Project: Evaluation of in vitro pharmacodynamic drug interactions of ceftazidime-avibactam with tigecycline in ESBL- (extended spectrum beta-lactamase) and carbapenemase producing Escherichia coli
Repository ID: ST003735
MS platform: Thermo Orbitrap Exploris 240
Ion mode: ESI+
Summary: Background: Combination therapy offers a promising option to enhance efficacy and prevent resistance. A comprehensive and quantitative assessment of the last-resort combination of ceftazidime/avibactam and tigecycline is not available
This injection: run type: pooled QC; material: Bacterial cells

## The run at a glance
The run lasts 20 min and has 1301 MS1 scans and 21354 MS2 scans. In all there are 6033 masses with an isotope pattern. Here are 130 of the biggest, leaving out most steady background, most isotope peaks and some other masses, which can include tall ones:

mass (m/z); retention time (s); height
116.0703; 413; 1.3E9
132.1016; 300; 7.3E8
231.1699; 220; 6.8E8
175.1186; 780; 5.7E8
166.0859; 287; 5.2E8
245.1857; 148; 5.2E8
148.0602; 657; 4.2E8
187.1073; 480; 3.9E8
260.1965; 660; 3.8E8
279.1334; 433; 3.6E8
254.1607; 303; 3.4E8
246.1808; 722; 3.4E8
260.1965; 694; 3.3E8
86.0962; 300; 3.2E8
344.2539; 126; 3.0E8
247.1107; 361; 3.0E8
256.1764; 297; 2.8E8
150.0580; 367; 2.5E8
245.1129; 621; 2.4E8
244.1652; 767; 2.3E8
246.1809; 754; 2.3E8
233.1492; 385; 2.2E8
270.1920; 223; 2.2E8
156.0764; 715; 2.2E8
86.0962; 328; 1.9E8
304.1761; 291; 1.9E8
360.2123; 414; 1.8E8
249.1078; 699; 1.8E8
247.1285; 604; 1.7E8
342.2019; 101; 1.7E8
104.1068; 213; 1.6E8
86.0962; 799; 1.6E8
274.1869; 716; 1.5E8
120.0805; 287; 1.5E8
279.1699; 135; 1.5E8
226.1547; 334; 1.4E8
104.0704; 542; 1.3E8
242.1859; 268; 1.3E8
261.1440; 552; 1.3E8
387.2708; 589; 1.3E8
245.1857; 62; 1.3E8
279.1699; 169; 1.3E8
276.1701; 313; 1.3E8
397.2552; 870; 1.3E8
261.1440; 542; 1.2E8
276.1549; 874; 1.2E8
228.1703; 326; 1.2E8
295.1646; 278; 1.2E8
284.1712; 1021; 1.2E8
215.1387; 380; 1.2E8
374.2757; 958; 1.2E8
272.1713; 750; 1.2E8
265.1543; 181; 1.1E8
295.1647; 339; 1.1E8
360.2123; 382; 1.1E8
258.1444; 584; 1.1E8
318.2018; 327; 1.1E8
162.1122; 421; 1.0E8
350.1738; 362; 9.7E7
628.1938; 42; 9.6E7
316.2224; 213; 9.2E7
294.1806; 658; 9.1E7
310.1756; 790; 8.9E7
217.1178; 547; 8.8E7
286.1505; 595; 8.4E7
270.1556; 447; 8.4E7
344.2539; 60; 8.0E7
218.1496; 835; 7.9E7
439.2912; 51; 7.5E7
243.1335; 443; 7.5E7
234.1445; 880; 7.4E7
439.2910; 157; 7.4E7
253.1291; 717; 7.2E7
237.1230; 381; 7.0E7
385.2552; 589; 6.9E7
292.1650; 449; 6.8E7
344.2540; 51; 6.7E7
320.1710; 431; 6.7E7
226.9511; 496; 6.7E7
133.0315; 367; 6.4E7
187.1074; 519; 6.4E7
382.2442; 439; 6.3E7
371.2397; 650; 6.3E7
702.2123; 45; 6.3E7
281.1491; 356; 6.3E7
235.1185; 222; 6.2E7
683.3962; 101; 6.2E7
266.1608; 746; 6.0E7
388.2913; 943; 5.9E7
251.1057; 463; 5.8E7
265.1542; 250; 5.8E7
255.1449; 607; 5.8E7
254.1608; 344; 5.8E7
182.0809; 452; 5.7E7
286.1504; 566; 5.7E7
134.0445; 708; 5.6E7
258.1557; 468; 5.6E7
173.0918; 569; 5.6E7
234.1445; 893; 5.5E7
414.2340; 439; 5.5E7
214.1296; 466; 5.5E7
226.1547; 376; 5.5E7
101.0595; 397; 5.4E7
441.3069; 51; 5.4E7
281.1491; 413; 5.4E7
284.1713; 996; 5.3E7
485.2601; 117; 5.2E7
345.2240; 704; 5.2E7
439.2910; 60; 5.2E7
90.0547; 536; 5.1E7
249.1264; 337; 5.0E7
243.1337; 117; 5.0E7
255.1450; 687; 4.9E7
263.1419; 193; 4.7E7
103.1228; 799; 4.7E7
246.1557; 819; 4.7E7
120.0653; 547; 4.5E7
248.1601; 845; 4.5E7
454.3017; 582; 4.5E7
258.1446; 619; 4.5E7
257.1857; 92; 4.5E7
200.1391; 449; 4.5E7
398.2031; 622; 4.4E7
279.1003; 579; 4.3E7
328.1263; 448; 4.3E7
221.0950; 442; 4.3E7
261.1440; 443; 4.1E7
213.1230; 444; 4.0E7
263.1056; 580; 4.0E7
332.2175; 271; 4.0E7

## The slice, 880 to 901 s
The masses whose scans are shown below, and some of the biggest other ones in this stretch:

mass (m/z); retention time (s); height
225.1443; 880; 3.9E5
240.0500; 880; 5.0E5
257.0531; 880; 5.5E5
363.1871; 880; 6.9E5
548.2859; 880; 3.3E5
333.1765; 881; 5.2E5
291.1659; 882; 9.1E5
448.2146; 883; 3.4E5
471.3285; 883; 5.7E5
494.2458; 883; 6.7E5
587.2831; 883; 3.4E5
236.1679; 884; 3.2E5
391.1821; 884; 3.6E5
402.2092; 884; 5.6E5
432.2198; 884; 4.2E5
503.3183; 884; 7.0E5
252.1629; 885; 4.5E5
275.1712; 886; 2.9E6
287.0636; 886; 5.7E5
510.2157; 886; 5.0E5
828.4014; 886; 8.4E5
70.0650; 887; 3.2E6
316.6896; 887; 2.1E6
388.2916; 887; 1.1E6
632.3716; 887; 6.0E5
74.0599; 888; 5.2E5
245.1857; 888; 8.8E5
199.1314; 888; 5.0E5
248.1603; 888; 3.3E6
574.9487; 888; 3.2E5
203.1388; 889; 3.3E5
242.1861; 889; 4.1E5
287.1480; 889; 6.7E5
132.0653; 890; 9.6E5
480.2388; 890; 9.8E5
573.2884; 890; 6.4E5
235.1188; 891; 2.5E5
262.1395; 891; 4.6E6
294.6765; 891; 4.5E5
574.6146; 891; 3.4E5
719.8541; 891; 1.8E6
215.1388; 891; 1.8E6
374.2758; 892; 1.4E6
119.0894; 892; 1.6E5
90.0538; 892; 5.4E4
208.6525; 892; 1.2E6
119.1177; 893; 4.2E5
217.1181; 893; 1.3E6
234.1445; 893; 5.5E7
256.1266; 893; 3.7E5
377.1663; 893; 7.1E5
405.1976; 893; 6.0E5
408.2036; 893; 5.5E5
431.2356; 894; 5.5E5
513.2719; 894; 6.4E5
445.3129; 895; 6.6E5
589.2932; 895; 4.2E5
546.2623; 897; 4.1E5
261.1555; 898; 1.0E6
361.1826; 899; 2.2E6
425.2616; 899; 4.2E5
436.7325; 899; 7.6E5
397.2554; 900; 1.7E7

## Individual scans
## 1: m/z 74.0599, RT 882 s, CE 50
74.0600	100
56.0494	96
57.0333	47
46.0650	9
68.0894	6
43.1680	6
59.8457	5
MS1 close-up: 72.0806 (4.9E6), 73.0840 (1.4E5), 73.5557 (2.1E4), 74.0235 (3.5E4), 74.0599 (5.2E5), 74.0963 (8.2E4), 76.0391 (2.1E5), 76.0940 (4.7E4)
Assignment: Peaks explained: 57.0333 C3H5O+, 56.0494 C3H6N+, 46.0650 C2H8N+. Ion C3H8NO+, likely [M+H]+ of C3H7NO; structure open. (p = 0.89).
Structure candidates for C3H7NO [M+H]+, most likely first: Aminoacetone, CC(=O)CN, p=39% | Propanamide, CCC(N)=O, p=9% | 2-aminoprop-2-en-1-ol, C=C(N)CO, p=3% | something else, p=49%

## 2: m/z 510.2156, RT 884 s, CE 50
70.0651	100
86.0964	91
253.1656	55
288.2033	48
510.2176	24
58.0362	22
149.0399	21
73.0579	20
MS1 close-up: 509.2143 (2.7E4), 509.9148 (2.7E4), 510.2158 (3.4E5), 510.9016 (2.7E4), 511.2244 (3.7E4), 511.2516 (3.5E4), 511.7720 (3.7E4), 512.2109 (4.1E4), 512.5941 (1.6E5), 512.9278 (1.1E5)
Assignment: Ion C18H36N7O6S2+, likely [M+H]+ of C18H35N7O6S2; structure open. (p = 0.89).
Structure candidates for C18H35N7O6S2 [M+H]+, most likely first: CC(C)CC(N)C(=O)NC(CCCNC(=N)N)C(=O)NC(CSSCC(N)C(=O)O)C(=O)O (in silico), p=14% | CCC(C)C(N)C(=O)NC(CCCNC(=N)N)C(=O)NC(CSSCC(N)C(=O)O)C(=O)O (in silico), p=7% | something else, p=79%

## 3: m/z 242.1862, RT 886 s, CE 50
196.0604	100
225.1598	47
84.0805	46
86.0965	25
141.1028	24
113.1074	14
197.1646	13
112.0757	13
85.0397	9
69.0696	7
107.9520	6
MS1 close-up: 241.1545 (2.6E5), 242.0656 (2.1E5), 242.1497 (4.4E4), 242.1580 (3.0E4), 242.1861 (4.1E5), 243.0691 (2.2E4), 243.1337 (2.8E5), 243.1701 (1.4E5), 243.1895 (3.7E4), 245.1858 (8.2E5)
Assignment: Peaks explained: 225.1598 C12H21N2O2+, 141.1028 C7H13N2O+, 86.0965 C5H12N+, 84.0805 C5H10N+. Ion C12H24N3O2+, likely [M+H]+ of C12H23N3O2; structure open. (p = 0.71).
Structure candidates for C12H23N3O2 [M+H]+, most likely first: 3-(4-aminobutyl)-6-(2-methylpropyl)piperazine-2,5-dione, CC(C)CC1NC(=O)C(CCCCN)NC1=O, p=34% | 3-(4-aminobutyl)-6-[(2S)-butan-2-yl]piperazine-2,5-dione, CCC(C)C1NC(=O)C(CCCCN)NC1=O (in silico), p=12% | something else, p=54%

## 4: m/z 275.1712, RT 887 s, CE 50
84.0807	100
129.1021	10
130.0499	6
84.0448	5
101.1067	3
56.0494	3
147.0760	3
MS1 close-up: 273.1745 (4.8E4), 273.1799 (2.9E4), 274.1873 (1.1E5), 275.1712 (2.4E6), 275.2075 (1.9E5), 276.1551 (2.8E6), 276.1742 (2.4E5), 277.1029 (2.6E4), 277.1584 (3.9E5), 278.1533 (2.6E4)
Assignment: Peaks explained: 129.1021 C6H13N2O+, 84.0807 C5H10N+. Tentatively Lys-Gln, NCCCCC(N)C(=O)NC(CCC(N)=O)C(=O)O or a related isomer (C11H22N4O4, [M+H]+). (p = 0.61) Class: Carboxylic acids and derivatives.

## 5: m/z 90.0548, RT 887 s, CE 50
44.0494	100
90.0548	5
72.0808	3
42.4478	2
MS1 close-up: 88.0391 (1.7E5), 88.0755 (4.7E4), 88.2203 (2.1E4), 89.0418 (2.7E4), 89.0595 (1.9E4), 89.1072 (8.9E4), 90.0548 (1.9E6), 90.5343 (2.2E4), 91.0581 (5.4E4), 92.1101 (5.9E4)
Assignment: [M+H]+ of C3H7NO2; best candidate, uncertain: Alanine, CC(N)C(=O)O. (p = 0.51). Class: Carboxylic acids and derivatives.
Structure candidates for C3H7NO2 [M+H]+, most likely first: Alanine, CC(N)C(=O)O, p=51% | Sarcosine, CNCC(=O)O, p=13% | something else, p=36%

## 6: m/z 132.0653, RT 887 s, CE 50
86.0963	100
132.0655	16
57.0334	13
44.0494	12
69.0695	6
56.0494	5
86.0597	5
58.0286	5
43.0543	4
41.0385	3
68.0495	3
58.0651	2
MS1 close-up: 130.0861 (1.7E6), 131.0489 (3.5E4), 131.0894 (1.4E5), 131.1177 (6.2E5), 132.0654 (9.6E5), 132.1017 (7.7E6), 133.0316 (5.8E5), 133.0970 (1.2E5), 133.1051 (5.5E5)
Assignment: Fragment formulas: 57.0334 C3H5O+, 56.0494 C3H6N+, 44.0494 C2H6N+. The ion is C5H10NO3+. Some main peaks are unassigned, so the spectrum may be mixed. The spectrum may be mixed.

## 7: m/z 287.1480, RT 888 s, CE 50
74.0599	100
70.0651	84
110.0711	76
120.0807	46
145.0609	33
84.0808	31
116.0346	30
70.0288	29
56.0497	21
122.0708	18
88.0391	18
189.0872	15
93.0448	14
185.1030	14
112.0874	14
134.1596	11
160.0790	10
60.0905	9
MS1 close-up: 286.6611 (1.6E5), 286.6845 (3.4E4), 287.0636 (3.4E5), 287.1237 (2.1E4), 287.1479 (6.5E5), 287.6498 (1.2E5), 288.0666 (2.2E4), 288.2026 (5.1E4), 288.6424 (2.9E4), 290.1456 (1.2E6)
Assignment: Fragments with one fitting formula: 120.0807 C8H10N+, 110.0711 C5H8N3+, 84.0808 C5H10N+, 74.0599 C3H8NO+, 70.0651 C4H8N+. Commonly read as 120.0807 (phenylalanine immonium), 110.0711 (histidine immonium), 84.0808 (lysine or pipecolate immonium), though other structures fit.

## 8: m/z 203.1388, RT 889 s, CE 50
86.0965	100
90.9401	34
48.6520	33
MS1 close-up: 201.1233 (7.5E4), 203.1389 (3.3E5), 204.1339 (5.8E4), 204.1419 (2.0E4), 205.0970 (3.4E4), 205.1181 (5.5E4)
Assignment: Ion C9H19N2O3+, likely [M+H]+ of C9H18N2O3; structure open. (p = 0.93). Class: Carboxylic acids and derivatives. This scan alone may not settle the call.
Structure candidates for C9H18N2O3 [M+H]+, most likely first: Ala-Ile, CCC(C)C(NC(=O)C(C)N)C(=O)O, p=22% | Ala-Leu, CC(C)CC(NC(=O)C(C)N)C(=O)O, p=4% | something else, p=74%

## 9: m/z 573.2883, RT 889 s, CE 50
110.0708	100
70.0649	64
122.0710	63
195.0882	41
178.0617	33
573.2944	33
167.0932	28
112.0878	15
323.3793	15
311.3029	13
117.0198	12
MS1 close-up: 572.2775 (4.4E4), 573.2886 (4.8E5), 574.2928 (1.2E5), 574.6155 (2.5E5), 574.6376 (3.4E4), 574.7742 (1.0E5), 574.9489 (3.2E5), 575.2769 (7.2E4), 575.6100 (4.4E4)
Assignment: Fragment formulas: 110.0708 C5H8N3+, 70.0649 C4H8N+. Ion C25H37N10O6+, likely [M+H]+ of C25H36N10O6; structure open. (p = 0.88). Class: Polypeptides.
Structure candidates for C25H36N10O6 [M+H]+, most likely first: NCC(=O)NC(Cc1cnc[nH]1)C(=O)NC(CCCN=C(N)N)C(=O)NCC(=O)NC(Cc1ccccc1)C(=O)O, p=15% | N=C(N)NCCCC(NC(=O)CNC(=O)C(Cc1cnc[nH]1)NC(=O)CN)C(=O)NC(Cc1ccccc1)C(=O)O (in silico), p=4% | something else, p=81%

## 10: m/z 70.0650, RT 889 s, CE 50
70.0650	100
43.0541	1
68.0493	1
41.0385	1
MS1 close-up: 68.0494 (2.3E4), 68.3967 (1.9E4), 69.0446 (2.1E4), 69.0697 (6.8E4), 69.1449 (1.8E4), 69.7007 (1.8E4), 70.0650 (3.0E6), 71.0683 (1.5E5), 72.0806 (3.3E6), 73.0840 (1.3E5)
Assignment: Fragment formulas: 43.0541 C3H7+, 41.0385 C3H5+. The ion is C4H8N+. May be an in-source fragment. (p = 0.99)

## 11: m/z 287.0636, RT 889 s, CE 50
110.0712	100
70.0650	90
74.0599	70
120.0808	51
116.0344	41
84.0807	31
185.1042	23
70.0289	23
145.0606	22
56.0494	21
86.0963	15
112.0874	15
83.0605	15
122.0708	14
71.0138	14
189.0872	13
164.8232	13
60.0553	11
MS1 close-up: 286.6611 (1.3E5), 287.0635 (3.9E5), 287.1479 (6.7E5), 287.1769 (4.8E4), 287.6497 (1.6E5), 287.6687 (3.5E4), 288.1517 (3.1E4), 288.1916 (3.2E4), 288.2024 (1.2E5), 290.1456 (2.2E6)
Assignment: Ion C7H16N2O8P+, likely [M+H]+ of C7H15N2O8P; structure open. (p = 0.79) Class: Carboxylic acids and derivatives. This scan alone may not settle the call. The spectrum may be mixed.
Structure candidates for C7H15N2O8P [M+H]+, most likely first: CC(O)C(N)C(=O)NC(COP(=O)(O)O)C(=O)O (in silico), p=12% | something else, p=88%

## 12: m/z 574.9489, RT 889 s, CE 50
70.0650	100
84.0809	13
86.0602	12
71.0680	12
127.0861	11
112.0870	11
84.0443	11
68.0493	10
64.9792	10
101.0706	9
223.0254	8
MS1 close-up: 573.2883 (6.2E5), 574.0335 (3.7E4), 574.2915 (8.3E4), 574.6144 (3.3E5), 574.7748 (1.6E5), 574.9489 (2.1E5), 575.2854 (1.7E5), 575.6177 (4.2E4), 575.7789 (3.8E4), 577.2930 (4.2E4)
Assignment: Fragments with one fitting formula: 127.0861 C6H11N2O+, 112.0870 C5H10N3+, 86.0602 C4H8NO+, 84.0809 C5H10N+, 70.0650 C4H8N+. Commonly read as 70.0650 (proline immonium), though other structures fit. The spectrum may be mixed.

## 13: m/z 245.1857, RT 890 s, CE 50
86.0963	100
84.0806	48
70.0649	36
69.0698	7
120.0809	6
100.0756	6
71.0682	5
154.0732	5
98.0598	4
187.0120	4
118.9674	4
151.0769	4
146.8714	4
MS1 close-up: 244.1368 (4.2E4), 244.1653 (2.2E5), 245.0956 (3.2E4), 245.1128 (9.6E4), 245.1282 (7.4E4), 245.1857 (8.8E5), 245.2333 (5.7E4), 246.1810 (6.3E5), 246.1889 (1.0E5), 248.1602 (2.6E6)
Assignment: Assigned product ions: 120.0809 C8H10N+, 100.0756 C5H10NO+, 86.0963 C5H12N+, 84.0806 C5H10N+, 70.0649 C4H8N+, 69.0698 C5H9+. Tentatively H-Leu-Ile-OH, CCC(C)C(NC(=O)C(N)CC(C)C)C(=O)O or a related isomer (C12H24N2O3, [M+H]+). (p = 0.54) Class: Carboxylic acids and derivatives.

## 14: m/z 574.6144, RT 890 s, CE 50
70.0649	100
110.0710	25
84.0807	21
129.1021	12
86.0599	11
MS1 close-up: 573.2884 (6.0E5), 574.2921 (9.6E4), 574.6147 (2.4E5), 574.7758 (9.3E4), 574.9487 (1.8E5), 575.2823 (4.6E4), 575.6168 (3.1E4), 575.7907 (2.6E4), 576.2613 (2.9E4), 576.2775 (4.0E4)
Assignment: Fragments with one fitting formula: 129.1021 C6H13N2O+, 110.0710 C5H8N3+, 86.0599 C4H8NO+, 84.0807 C5H10N+, 70.0649 C4H8N+. Commonly read as 110.0710 (histidine immonium), 84.0807 (lysine or pipecolate immonium), 70.0649 (proline immonium), though other structures fit. The spectrum may be mixed.

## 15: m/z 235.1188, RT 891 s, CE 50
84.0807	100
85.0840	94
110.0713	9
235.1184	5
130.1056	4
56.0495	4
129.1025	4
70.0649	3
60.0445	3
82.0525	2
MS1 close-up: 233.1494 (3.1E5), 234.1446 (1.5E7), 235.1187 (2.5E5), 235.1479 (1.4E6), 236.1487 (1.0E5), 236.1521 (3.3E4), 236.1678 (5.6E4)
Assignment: Likely Cyclo(his-pro), O=C1C(Cc2cnc[nH]2)N=C(O)C2CCCN12 (C11H14N4O2, [M+H]+). (p = 0.82) Class: Carboxylic acids and derivatives. This scan alone may not settle the call. The spectrum may be mixed.
Structure candidates for C11H14N4O2 [M+H]+, most likely first: Cyclo(his-pro), O=C1C(Cc2cnc[nH]2)N=C(O)C2CCCN12, p=82% | something else, p=18%

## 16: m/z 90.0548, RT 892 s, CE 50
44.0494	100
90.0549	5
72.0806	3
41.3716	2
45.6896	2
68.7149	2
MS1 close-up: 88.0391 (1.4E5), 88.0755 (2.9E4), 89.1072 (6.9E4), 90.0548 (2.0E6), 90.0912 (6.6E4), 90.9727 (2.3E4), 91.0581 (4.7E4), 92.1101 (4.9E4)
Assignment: [M+H]+ of C3H7NO2; best candidate, uncertain: Alanine, CC(N)C(=O)O. (p = 0.51). Class: Carboxylic acids and derivatives.
Structure candidates for C3H7NO2 [M+H]+, most likely first: Alanine, CC(N)C(=O)O, p=51% | Sarcosine, CNCC(=O)O, p=13% | something else, p=36%

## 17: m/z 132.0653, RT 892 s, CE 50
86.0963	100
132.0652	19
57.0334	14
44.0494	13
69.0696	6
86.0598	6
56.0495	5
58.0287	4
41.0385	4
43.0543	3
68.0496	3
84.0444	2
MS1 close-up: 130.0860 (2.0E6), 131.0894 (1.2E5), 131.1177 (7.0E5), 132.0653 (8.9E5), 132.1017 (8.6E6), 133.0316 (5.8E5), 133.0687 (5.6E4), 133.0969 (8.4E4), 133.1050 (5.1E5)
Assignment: Fragment formulas: 86.0598 C4H8NO+, 57.0334 C3H5O+, 44.0494 C2H6N+. The ion is C5H10NO3+. Some main peaks are unassigned, so the spectrum may be mixed. The spectrum may be mixed.

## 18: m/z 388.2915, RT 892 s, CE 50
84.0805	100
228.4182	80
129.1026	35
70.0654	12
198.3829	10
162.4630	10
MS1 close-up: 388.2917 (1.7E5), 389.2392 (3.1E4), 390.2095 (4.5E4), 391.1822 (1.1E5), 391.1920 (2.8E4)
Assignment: Peaks explained: 129.1026 C6H13N2O+, 84.0805 C5H10N+, 70.0654 C4H8N+. Ion C18H38N5O4+, likely [M+H]+ of C18H37N5O4; structure open. (p = 0.88)

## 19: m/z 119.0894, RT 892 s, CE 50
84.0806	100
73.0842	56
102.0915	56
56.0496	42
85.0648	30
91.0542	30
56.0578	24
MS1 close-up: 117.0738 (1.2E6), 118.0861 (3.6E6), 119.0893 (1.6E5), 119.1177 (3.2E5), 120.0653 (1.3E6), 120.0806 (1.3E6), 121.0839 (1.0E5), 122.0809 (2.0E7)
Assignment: Neutral losses: CH2O2 to 73.0842. The spectrum may be mixed.

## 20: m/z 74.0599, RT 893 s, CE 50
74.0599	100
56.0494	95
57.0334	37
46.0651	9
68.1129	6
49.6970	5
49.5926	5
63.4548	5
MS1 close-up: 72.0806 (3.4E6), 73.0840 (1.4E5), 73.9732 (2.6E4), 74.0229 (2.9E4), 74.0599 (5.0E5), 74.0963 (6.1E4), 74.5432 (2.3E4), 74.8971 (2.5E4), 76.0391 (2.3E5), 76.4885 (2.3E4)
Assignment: Fragment formulas: 57.0334 C3H5O+, 56.0494 C3H6N+, 46.0651 C2H8N+. Ion C3H8NO+, likely [M+H]+ of C3H7NO; structure open. (p = 0.89).
Structure candidates for C3H7NO [M+H]+, most likely first: Aminoacetone, CC(=O)CN, p=39% | Propanamide, CCC(N)=O, p=9% | 2-aminoprop-2-en-1-ol, C=C(N)CO, p=3% | something else, p=49%

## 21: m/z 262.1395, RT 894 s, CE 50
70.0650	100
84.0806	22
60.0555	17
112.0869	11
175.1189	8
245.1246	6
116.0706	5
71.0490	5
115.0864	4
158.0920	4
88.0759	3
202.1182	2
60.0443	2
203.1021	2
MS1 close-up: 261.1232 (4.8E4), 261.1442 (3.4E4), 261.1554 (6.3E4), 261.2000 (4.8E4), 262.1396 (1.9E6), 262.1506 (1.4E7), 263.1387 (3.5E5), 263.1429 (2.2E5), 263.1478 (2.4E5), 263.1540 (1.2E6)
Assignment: Peaks explained: 112.0869 C5H10N3+, 84.0806 C5H10N+, 70.0650 C4H8N+. Ion C10H20N3O5+, likely [M+H]+ of C10H19N3O5; structure open. (p = 0.77) Class: Carboxylic acids and derivatives. The spectrum may be mixed.

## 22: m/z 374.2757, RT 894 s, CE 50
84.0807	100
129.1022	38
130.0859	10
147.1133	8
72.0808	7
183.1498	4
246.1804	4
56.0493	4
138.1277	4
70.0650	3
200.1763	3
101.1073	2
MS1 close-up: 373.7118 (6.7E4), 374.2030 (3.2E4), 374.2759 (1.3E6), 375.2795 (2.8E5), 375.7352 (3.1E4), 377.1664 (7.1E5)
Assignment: Fragment formulas: 183.1498 C10H19N2O+, 147.1133 C6H15N2O2+, 130.0859 C6H12NO2+, 129.1022 C6H13N2O+, 84.0807 C5H10N+, 72.0808 C4H10N+. Tentatively lysylvalyllysine, CC(C)C(NC(=O)C(N)CCCCN)C(=O)NC(CCCCN)C(=O)O or a related isomer (C17H35N5O4, [M+H]+). (p = 0.52). Class: Polypeptides.
Structure candidates for C17H35N5O4 [M+H]+, most likely first: lysylvalyllysine, CC(C)C(NC(=O)C(N)CCCCN)C(=O)NC(CCCCN)C(=O)O, p=38% | something else, p=62%

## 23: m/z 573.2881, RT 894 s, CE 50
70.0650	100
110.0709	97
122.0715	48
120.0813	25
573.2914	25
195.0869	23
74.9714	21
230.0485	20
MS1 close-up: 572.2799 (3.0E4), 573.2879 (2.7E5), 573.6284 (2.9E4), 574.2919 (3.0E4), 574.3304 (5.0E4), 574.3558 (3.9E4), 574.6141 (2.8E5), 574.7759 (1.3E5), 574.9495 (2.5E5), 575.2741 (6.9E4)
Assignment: Tentative composition C25H37N10O6+. (p = 0.89) Class: Polypeptides.

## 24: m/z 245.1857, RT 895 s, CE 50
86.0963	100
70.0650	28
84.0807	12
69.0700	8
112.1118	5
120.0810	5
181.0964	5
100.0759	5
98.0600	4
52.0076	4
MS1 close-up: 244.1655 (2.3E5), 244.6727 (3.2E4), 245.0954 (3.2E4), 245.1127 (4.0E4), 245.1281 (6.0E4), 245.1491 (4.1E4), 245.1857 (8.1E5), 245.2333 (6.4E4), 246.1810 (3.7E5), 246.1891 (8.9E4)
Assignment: Peaks explained: 86.0963 C5H12N+, 84.0807 C5H10N+, 70.0650 C4H8N+, 69.0700 C5H9+. Tentatively H-Leu-Ile-OH, CCC(C)C(NC(=O)C(N)CC(C)C)C(=O)O or a related isomer (C12H24N2O3, [M+H]+). (p = 0.57) Class: Carboxylic acids and derivatives.

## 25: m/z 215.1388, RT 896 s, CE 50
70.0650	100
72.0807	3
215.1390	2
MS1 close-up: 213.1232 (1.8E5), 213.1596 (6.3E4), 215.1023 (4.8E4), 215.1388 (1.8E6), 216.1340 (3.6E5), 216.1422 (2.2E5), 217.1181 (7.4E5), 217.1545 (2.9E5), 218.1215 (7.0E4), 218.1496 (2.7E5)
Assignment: [M+H]+ of C10H18N2O3; probably H-Pro-Val-OH, CC(C)C(NC(=O)C1CCCN1)C(=O)O or a near isomer. (p = 0.78) Class: Carboxylic acids and derivatives.

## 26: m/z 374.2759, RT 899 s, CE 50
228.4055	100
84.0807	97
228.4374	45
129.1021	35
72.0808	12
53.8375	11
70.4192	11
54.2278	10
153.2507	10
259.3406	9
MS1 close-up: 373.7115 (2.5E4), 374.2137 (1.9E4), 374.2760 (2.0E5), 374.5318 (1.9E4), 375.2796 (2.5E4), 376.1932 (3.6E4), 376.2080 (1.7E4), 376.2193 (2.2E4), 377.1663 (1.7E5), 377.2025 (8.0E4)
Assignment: Fragments: 129.1021 C6H13N2O+, 84.0807 C5H10N+. The ion is C17H36N5O4+. Some main peaks are unassigned, so the spectrum may be mixed.

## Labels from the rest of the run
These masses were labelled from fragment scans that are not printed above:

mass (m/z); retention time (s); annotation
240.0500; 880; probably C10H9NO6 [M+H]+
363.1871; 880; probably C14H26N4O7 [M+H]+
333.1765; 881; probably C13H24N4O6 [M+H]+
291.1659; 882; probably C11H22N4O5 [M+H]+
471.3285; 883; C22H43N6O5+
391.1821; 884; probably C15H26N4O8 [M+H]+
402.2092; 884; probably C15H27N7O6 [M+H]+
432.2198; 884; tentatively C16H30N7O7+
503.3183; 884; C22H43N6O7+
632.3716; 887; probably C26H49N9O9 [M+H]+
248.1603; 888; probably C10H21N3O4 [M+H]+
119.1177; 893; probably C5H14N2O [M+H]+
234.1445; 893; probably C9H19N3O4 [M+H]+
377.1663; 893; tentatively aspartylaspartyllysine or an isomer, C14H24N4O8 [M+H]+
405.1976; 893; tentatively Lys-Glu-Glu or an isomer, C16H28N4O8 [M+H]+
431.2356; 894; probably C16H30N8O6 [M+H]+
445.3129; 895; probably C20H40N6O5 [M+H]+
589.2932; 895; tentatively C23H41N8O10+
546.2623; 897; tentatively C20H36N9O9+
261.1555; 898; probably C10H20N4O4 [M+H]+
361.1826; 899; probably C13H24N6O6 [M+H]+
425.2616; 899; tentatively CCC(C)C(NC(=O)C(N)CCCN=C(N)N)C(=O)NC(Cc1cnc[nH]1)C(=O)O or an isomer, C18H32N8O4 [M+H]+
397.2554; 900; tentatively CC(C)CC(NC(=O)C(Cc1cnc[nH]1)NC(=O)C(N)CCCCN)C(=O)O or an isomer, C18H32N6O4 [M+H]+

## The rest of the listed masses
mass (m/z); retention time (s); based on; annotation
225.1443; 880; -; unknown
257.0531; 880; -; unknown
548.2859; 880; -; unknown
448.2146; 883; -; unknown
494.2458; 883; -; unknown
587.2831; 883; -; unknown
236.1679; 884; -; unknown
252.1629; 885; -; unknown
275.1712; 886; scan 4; tentatively Lys-Gln or an isomer, C11H22N4O4 [M+H]+
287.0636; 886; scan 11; probably C7H15N2O8P [M+H]+ (the spectrum may be mixed)
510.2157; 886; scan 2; probably C18H35N7O6S2 [M+H]+
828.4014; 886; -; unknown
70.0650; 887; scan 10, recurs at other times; C4H8N+ (perhaps background, or a peak's tail)
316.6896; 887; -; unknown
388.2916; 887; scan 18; probably C18H37N5O4 [M+H]+
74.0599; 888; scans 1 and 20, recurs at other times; probably C3H7NO [M+H]+ (perhaps background, or a peak's tail)
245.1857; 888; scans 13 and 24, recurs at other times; tentatively H-Leu-Ile-OH or an isomer, C12H24N2O3 [M+H]+ (perhaps background, or a peak's tail)
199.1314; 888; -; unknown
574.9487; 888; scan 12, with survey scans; probably an isotope peak of 574.6146
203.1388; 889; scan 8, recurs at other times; probably C9H18N2O3 [M+H]+ (perhaps background, or a peak's tail)
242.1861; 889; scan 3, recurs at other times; probably C12H23N3O2 [M+H]+ (perhaps background, or a peak's tail)
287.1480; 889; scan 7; unknown
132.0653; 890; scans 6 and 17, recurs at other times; probably C5H10NO3+ (the spectrum may be mixed) (perhaps background, or a peak's tail)
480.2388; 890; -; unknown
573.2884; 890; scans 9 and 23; probably C25H36N10O6 [M+H]+
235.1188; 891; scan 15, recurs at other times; likely Cyclo(his-pro), C11H14N4O2 [M+H]+ (the spectrum may be mixed) (perhaps background, or a peak's tail)
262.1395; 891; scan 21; probably C10H19N3O5 [M+H]+ (the spectrum may be mixed)
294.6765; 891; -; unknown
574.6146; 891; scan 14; unknown
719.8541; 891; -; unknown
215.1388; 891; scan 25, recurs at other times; likely H-Pro-Val-OH or an isomer, C10H18N2O3 [M+H]+ (perhaps background, or a peak's tail)
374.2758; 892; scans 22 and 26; tentatively lysylvalyllysine or an isomer, C17H35N5O4 [M+H]+
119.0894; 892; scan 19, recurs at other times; unknown (perhaps background, or a peak's tail)
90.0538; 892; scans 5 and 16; tentatively Alanine, C3H7NO2 [M+H]+
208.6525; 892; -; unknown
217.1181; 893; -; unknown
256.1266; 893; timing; probably [M+Na]+ of the molecule that gives 234.1445 (C9H19N3O4)
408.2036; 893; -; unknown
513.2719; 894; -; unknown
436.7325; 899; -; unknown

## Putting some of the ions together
- At 893 s, 2 masses probably come from one molecule, C9H19N3O4: 234.1445 [M+H]+ and 256.1266 [M+Na]+.